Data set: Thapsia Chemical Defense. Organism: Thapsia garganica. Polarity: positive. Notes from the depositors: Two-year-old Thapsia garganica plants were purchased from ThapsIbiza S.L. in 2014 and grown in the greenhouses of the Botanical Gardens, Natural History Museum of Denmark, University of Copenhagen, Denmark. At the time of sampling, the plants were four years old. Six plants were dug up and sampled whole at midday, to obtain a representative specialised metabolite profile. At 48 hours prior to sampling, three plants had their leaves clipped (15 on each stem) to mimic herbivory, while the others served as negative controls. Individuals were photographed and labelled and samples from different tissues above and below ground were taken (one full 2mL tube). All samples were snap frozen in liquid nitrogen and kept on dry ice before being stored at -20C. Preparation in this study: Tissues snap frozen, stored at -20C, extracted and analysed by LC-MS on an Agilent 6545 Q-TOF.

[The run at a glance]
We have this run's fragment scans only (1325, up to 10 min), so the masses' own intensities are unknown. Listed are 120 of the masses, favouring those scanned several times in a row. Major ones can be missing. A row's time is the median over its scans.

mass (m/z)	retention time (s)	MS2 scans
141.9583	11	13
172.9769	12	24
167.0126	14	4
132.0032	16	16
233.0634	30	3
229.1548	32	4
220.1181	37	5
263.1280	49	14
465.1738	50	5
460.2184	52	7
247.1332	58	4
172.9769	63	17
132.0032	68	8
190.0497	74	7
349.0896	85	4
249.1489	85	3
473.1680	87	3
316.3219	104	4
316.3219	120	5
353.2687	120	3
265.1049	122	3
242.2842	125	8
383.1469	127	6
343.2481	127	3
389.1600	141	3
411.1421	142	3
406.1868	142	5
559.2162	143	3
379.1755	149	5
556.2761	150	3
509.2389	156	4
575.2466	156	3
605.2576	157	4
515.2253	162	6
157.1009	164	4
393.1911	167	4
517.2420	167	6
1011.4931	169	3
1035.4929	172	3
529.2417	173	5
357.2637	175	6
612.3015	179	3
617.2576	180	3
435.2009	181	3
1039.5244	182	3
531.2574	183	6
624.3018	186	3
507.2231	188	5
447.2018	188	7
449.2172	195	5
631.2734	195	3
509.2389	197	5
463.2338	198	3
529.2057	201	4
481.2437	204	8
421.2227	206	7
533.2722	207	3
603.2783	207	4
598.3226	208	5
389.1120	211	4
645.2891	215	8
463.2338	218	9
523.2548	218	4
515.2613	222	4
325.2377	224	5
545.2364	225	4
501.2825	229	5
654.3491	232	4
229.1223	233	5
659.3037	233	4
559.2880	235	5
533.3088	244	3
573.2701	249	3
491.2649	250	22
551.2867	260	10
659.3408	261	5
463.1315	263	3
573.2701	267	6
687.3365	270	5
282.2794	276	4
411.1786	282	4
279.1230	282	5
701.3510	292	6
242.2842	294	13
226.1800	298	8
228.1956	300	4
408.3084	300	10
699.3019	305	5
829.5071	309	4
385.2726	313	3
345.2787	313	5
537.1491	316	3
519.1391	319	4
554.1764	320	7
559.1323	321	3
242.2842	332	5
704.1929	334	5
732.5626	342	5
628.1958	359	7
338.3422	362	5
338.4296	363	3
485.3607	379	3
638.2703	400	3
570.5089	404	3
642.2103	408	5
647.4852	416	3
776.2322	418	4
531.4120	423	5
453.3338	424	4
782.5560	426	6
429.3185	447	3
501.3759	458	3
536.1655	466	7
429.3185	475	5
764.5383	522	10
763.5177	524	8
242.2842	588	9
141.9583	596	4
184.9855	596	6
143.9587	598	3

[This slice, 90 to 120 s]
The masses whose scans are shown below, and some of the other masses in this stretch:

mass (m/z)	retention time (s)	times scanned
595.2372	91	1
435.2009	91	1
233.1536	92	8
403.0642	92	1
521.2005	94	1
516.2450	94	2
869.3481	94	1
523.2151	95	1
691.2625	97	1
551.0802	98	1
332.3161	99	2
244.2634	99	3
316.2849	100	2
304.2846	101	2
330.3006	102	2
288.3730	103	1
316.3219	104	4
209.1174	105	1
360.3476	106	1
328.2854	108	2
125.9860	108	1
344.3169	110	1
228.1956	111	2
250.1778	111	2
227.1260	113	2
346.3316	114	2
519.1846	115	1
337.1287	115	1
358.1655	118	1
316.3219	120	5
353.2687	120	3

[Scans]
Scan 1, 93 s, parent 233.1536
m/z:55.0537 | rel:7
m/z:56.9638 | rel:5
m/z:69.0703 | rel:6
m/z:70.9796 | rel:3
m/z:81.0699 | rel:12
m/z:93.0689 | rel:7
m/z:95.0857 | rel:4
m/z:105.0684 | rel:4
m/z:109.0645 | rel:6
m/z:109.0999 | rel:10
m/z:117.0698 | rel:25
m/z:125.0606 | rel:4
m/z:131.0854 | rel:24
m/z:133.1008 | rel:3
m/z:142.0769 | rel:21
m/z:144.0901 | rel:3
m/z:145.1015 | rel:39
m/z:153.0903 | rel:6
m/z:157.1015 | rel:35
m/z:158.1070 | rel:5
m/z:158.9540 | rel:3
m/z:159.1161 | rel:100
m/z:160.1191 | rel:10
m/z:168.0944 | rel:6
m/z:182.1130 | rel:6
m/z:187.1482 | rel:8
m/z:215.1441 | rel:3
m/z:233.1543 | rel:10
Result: Fragments: 159.1161 C12H15+, 145.1015 C11H13+. Ion formula C15H21O2+; adduct and structure open. Confidence 1.00.

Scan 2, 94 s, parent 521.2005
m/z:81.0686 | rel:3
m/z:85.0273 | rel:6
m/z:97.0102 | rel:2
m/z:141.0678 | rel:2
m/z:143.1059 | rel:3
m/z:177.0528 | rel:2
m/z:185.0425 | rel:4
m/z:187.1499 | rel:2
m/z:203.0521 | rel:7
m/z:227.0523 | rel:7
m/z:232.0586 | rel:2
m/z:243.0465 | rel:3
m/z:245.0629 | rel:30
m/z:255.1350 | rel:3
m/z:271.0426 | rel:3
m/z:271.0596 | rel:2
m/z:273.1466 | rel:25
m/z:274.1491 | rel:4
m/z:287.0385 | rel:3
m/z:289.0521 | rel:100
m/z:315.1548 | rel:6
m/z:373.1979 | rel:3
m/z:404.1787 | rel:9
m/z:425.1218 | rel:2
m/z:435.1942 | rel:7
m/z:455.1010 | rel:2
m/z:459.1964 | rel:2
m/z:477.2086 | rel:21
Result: Fragment formulas: 477.2086 C23H34NaO9+, 289.0521 C9H14NaO9+, 245.0629 C8H14NaO7+, 227.0523 C8H12NaO6+, 203.0521 C6H12NaO6+, 85.0273 C4H5O2+. Ion C24H34NaO11+, likely [M+Na]+ of C24H34O11; structure open. Confidence 0.92.

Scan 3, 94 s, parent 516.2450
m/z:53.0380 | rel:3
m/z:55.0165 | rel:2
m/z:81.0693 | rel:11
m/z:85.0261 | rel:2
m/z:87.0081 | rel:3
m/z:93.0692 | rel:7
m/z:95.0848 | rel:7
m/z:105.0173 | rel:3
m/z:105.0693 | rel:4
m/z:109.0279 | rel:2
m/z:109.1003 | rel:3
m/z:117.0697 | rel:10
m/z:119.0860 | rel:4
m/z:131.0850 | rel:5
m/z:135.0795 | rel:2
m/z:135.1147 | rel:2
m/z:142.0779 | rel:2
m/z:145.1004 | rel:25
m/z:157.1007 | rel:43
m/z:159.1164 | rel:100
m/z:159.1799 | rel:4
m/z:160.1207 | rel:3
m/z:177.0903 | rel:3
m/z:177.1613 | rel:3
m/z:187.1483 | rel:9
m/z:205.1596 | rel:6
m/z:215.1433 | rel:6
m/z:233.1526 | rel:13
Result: Elutes with scan 2, and together they fit one molecule, C24H34O11, as [M+Na]+ there and [M+NH4]+ here. That would make the ion C24H38NO11+.

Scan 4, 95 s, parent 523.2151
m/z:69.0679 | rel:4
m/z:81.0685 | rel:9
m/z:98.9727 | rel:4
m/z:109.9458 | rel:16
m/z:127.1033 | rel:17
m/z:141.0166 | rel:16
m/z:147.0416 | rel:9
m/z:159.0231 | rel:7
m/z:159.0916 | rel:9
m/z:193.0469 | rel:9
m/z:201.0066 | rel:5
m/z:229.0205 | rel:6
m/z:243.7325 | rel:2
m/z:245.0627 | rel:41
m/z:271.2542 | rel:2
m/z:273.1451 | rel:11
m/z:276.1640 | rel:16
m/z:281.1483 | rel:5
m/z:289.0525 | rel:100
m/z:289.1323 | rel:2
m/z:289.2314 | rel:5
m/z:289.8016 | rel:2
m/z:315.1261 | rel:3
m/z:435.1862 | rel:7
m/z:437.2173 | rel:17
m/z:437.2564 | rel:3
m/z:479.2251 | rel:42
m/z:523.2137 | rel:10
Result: Losses from the precursor: CO2 to 479.2251. Fragments: 479.2251 C23H36NaO9+, 437.2173 C23H33O8+, 273.1451 C15H22NaO3+, 245.0627 C8H14NaO7+, 147.0416 C7H8NaO2+, 141.0166 C4H6NaO4+. Best ion formula, uncertain: C24H36NaO11+. Confidence 0.60.

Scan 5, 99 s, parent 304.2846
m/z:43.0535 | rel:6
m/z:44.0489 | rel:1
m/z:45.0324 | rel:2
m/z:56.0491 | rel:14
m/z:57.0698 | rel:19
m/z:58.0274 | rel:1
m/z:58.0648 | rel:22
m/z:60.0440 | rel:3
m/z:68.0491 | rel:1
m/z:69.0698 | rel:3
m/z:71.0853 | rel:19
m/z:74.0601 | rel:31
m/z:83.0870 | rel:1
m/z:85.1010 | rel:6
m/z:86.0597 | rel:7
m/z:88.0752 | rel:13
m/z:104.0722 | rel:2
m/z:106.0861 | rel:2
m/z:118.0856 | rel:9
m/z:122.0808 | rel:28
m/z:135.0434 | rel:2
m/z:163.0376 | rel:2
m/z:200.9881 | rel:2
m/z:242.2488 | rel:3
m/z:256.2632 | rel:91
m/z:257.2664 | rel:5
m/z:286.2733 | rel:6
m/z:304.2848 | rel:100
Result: Assigned ions: 256.2632 C16H34NO+, 74.0601 C3H8NO+. Tentatively N,N-bis(2-hydroxyethyl)tridecan-1-amine oxide, CCCCCCCCCCCCC[N+]([O-])(CCO)CCO or a related isomer (C17H37NO3, [M+H]+). Confidence 0.55. Class: Organonitrogen compounds.

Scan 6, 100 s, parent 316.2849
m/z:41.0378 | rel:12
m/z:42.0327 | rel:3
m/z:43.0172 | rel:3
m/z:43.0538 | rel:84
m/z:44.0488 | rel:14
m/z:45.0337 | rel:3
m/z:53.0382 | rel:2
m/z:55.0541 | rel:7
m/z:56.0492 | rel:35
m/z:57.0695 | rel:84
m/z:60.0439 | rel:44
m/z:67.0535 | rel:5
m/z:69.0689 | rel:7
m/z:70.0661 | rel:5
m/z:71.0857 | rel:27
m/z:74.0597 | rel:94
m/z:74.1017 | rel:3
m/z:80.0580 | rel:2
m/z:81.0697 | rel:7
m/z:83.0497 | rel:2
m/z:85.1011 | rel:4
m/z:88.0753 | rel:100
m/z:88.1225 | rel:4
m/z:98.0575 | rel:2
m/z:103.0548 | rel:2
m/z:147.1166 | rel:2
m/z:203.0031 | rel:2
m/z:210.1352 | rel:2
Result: Fragment formulas: 88.0753 C4H10NO+, 74.0597 C3H8NO+. Ion C18H38NO3+, likely [M+H]+ of C18H37NO3; structure open. Confidence 0.75.

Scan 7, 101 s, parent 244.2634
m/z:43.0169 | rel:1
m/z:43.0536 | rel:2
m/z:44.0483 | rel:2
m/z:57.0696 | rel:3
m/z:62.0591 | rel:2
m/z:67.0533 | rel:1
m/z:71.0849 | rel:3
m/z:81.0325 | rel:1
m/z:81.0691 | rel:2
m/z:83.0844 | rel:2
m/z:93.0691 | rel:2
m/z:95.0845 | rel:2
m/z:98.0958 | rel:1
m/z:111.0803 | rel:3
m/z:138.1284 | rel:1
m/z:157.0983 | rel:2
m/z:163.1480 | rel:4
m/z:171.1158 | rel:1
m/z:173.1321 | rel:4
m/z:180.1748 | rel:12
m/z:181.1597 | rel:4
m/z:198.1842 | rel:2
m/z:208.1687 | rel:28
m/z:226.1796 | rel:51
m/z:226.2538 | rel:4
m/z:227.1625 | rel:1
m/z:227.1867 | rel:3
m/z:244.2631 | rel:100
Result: Ion formula C15H34NO+; adduct and structure open. A better scan would help confirm this.

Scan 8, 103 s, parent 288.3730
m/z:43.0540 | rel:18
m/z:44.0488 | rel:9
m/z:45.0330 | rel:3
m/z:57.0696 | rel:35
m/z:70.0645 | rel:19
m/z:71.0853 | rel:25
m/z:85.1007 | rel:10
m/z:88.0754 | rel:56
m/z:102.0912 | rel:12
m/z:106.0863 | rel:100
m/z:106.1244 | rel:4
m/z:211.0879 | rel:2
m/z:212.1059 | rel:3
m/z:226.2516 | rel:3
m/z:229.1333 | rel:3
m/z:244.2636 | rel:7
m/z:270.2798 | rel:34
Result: Fragments with one fitting formula: 88.0754 C4H10NO+, 71.0853 C5H11+, 70.0645 C4H8N+, 57.0696 C4H9+, 43.0540 C3H7+. Commonly read as 70.0645 (proline immonium), though other structures fit. Formula: undetermined. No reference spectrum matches.

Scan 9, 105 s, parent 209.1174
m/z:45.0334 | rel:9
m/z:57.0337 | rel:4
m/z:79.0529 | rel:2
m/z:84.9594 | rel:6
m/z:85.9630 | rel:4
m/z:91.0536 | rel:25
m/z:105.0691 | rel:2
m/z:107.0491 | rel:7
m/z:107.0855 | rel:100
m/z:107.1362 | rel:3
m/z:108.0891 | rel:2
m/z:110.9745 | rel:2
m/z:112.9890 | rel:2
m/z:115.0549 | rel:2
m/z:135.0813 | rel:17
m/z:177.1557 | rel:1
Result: Assigned product ions: 107.0855 C8H11+, 107.0491 C7H7O+, 91.0536 C7H7+, 57.0337 C3H5O+, 45.0334 C2H5O+. Ion formula C12H17O3+; adduct and structure open. Confidence 1.00.

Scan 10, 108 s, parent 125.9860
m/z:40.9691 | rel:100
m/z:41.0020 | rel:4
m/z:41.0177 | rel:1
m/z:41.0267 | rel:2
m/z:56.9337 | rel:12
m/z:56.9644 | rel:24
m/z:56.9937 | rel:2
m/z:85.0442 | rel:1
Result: Likely inorganic or metal-containing ion. Confidence 0.80.

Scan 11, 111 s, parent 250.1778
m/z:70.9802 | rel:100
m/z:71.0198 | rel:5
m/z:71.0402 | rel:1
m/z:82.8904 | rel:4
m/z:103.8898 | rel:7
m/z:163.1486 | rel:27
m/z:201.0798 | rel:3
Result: Ion formula C13H25NNaO2+; adduct and structure open. This ion alone may not settle the call. Much of the strong signal is not assigned to this ion.

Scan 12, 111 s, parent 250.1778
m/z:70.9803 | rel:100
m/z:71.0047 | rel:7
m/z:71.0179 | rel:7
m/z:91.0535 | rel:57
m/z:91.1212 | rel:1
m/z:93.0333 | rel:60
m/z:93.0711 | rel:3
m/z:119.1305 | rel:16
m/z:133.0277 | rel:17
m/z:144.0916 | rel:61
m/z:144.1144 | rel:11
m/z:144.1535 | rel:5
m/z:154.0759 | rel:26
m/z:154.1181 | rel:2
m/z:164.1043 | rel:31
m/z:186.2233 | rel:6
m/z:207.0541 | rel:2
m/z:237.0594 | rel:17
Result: Ion formula C13H25NNaO2+; adduct and structure open. This ion alone may not settle the call. Confidence 0.97.

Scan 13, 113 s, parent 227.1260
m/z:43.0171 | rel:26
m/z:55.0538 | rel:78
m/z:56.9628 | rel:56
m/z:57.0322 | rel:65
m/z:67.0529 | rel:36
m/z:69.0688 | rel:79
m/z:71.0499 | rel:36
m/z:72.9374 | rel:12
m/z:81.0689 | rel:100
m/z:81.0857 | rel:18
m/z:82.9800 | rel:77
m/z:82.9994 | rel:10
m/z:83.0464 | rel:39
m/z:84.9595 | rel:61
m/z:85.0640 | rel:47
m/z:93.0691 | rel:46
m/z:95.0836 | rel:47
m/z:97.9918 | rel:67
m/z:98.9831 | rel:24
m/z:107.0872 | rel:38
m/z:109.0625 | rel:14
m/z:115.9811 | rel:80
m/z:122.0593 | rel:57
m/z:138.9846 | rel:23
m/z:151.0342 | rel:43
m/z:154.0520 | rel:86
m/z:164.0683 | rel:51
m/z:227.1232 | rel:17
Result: Losses from the precursor: C5H8O4 to 95.0836, C6H10O4 to 81.0689. Best ion formula, uncertain: C10H20NaO4+. This spectrum alone may not be enough to confirm it. Much of the strong signal is not assigned to this ion.

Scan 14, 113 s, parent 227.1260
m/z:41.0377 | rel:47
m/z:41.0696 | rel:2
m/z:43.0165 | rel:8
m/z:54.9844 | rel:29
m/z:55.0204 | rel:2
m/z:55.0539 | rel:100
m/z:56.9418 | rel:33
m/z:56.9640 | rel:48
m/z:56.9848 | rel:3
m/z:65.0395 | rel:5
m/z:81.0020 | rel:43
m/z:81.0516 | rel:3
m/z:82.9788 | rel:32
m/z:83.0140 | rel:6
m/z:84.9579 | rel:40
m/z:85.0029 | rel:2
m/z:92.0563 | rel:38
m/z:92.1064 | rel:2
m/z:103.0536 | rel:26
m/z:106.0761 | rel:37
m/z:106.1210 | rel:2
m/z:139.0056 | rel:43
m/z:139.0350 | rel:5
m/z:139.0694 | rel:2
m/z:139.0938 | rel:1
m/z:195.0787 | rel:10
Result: Fragments with one fitting formula: 55.0539 C4H7+, 43.0165 C2H3O+, 41.0377 C3H5+. Formula: undetermined. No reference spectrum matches.

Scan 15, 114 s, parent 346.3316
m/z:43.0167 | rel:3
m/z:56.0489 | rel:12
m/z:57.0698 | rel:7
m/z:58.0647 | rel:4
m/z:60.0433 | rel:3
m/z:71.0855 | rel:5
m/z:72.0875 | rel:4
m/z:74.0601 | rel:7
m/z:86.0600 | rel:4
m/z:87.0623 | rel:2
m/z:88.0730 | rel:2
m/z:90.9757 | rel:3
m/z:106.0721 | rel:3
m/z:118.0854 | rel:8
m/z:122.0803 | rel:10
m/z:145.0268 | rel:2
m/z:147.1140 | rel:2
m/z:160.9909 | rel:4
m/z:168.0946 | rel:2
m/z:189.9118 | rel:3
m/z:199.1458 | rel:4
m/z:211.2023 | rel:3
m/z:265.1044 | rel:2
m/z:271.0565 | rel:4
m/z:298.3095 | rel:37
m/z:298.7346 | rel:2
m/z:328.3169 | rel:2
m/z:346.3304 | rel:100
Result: Peaks explained: 298.3095 C19H40NO+, 56.0489 C3H6N+. Tentatively N,N-bis(2-hydroxyethyl)hexadecan-1-amine oxide, CCCCCCCCCCCCCCCC[N+]([O-])(CCO)CCO or a related isomer (C20H43NO3, [M+H]+). Confidence 0.57. Class: Organonitrogen compounds.

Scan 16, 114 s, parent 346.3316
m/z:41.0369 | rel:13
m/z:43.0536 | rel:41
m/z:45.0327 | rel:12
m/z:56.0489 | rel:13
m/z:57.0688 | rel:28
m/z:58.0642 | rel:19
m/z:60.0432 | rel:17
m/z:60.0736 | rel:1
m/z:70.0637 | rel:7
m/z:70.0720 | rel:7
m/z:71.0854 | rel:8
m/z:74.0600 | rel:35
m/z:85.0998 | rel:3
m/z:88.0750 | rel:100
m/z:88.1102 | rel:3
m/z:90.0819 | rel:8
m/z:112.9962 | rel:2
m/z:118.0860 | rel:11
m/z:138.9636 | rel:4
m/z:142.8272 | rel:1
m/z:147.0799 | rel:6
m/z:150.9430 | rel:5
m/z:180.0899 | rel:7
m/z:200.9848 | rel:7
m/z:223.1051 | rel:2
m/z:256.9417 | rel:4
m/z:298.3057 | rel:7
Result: Fragments: 88.0750 C4H10NO+, 43.0536 C3H7+. Ion C20H44NO3+, likely [M+H]+ of C20H43NO3; structure open. Confidence 0.72.
Chance of each structure for C20H44NO3 [M]+:
CCCCCCCCCCCCCCCC[N+](O)(CCO)CCO (in silico): 17%
not listed: 83%

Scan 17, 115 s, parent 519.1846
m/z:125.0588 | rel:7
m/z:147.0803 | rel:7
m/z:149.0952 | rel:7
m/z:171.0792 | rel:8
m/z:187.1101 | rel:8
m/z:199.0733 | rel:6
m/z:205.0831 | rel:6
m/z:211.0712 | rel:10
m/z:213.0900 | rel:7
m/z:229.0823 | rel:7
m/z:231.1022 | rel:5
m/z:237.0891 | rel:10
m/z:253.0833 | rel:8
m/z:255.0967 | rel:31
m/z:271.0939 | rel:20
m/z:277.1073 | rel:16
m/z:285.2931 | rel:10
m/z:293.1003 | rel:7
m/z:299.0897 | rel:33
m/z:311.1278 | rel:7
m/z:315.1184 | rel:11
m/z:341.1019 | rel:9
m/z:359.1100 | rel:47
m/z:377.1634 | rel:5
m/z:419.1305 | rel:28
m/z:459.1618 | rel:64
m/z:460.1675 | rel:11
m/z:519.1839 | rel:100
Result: Losses from the precursor: C2H4O2 to 459.1618. Assigned ions: 315.1184 C16H20NaO5+, 277.1073 C15H17O5+, 255.0967 C14H16NaO3+. Best ion formula, uncertain: C24H32NaO11+. Confidence 0.54.

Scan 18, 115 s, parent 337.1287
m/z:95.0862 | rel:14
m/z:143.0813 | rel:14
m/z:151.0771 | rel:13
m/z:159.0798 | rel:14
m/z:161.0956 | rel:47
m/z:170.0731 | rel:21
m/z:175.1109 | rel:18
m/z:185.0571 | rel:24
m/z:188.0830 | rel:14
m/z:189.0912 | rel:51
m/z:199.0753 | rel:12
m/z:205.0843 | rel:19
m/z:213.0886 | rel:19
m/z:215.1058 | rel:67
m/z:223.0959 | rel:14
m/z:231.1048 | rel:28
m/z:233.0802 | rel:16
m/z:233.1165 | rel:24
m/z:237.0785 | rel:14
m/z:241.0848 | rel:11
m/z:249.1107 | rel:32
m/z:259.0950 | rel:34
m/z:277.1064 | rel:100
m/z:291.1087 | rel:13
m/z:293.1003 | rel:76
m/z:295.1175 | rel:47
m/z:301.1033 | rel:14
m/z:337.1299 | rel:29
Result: Losses from the precursor: C2H2O to 295.1175, C2H4O2 to 277.1064, C5H8O4 to 205.0843, C6H8O6 to 161.0956. Peaks explained: 295.1175 C15H19O6+, 293.1003 C15H17O6+, 277.1064 C15H17O5+, 215.1058 C14H15O2+, 189.0912 C12H13O2+, 161.0956 C11H13O+. Ion C17H21O7+, likely [M+H]+ of C17H20O7; structure open. Confidence 0.83.

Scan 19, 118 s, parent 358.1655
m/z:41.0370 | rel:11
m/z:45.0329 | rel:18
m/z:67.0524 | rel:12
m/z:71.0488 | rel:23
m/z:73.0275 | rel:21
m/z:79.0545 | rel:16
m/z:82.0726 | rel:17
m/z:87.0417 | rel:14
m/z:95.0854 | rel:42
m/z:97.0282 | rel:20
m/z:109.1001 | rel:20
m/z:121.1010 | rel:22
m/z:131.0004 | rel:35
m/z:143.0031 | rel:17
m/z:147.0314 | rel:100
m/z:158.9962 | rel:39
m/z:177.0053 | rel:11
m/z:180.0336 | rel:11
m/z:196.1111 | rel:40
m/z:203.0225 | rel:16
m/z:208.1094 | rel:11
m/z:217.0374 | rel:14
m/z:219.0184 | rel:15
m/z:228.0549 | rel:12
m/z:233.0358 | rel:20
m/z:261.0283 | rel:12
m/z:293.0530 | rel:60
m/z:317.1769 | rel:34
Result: Losses from the precursor: C6H10O5 to 196.1111. Fragments with one fitting formula: 121.1010 C9H13+, 95.0854 C7H11+, 79.0545 C6H7+, 73.0275 C3H5O2+, 45.0329 C2H5O+. Formula: undetermined. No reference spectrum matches.

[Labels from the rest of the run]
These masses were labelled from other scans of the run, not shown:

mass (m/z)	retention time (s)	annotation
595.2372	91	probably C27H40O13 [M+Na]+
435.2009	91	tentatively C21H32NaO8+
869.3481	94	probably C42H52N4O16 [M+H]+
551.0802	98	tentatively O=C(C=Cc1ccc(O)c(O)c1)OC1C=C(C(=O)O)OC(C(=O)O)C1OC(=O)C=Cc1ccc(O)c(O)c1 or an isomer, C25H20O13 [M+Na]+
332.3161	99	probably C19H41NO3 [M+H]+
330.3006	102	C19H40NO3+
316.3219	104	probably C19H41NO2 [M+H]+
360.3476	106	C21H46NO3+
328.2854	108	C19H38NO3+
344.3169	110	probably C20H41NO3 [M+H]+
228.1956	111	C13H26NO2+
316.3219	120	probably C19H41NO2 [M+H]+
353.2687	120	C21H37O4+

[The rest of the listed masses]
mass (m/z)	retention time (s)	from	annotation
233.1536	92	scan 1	C15H21O2+
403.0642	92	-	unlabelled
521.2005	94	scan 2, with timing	probably [M+Na]+ of the molecule that gives 516.2450 (C24H34O11)
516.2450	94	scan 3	probably C24H34O11 [M+NH4]+
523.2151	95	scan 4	tentatively C24H36NaO11+
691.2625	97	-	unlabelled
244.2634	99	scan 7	probably C15H34NO+
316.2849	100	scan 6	probably C18H37NO3 [M+H]+
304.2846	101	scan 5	tentatively N,N-bis(2-hydroxyethyl)tridecan-1-amine oxide or an isomer, C17H37NO3 [M+H]+, usually a lab contaminant
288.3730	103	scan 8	unlabelled
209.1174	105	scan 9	C12H17O3+
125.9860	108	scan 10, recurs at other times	probably an inorganic or metal-containing ion (perhaps background, or a peak's tail)
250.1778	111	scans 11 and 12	probably C13H25NNaO2+ (the spectrum may be mixed)
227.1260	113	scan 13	tentatively C10H20NaO4+ (the spectrum may be mixed)
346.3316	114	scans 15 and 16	tentatively N,N-bis(2-hydroxyethyl)hexadecan-1-amine oxide or an isomer, C20H43NO3 [M+H]+, usually a lab contaminant
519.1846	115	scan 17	tentatively C24H32NaO11+
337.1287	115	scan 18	probably C17H20O7 [M+H]+
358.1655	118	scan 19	unlabelled

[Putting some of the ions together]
- At 94 s, 2 masses probably come from one molecule, C24H34O11: 516.2450 [M+NH4]+ and 521.2005 [M+Na]+.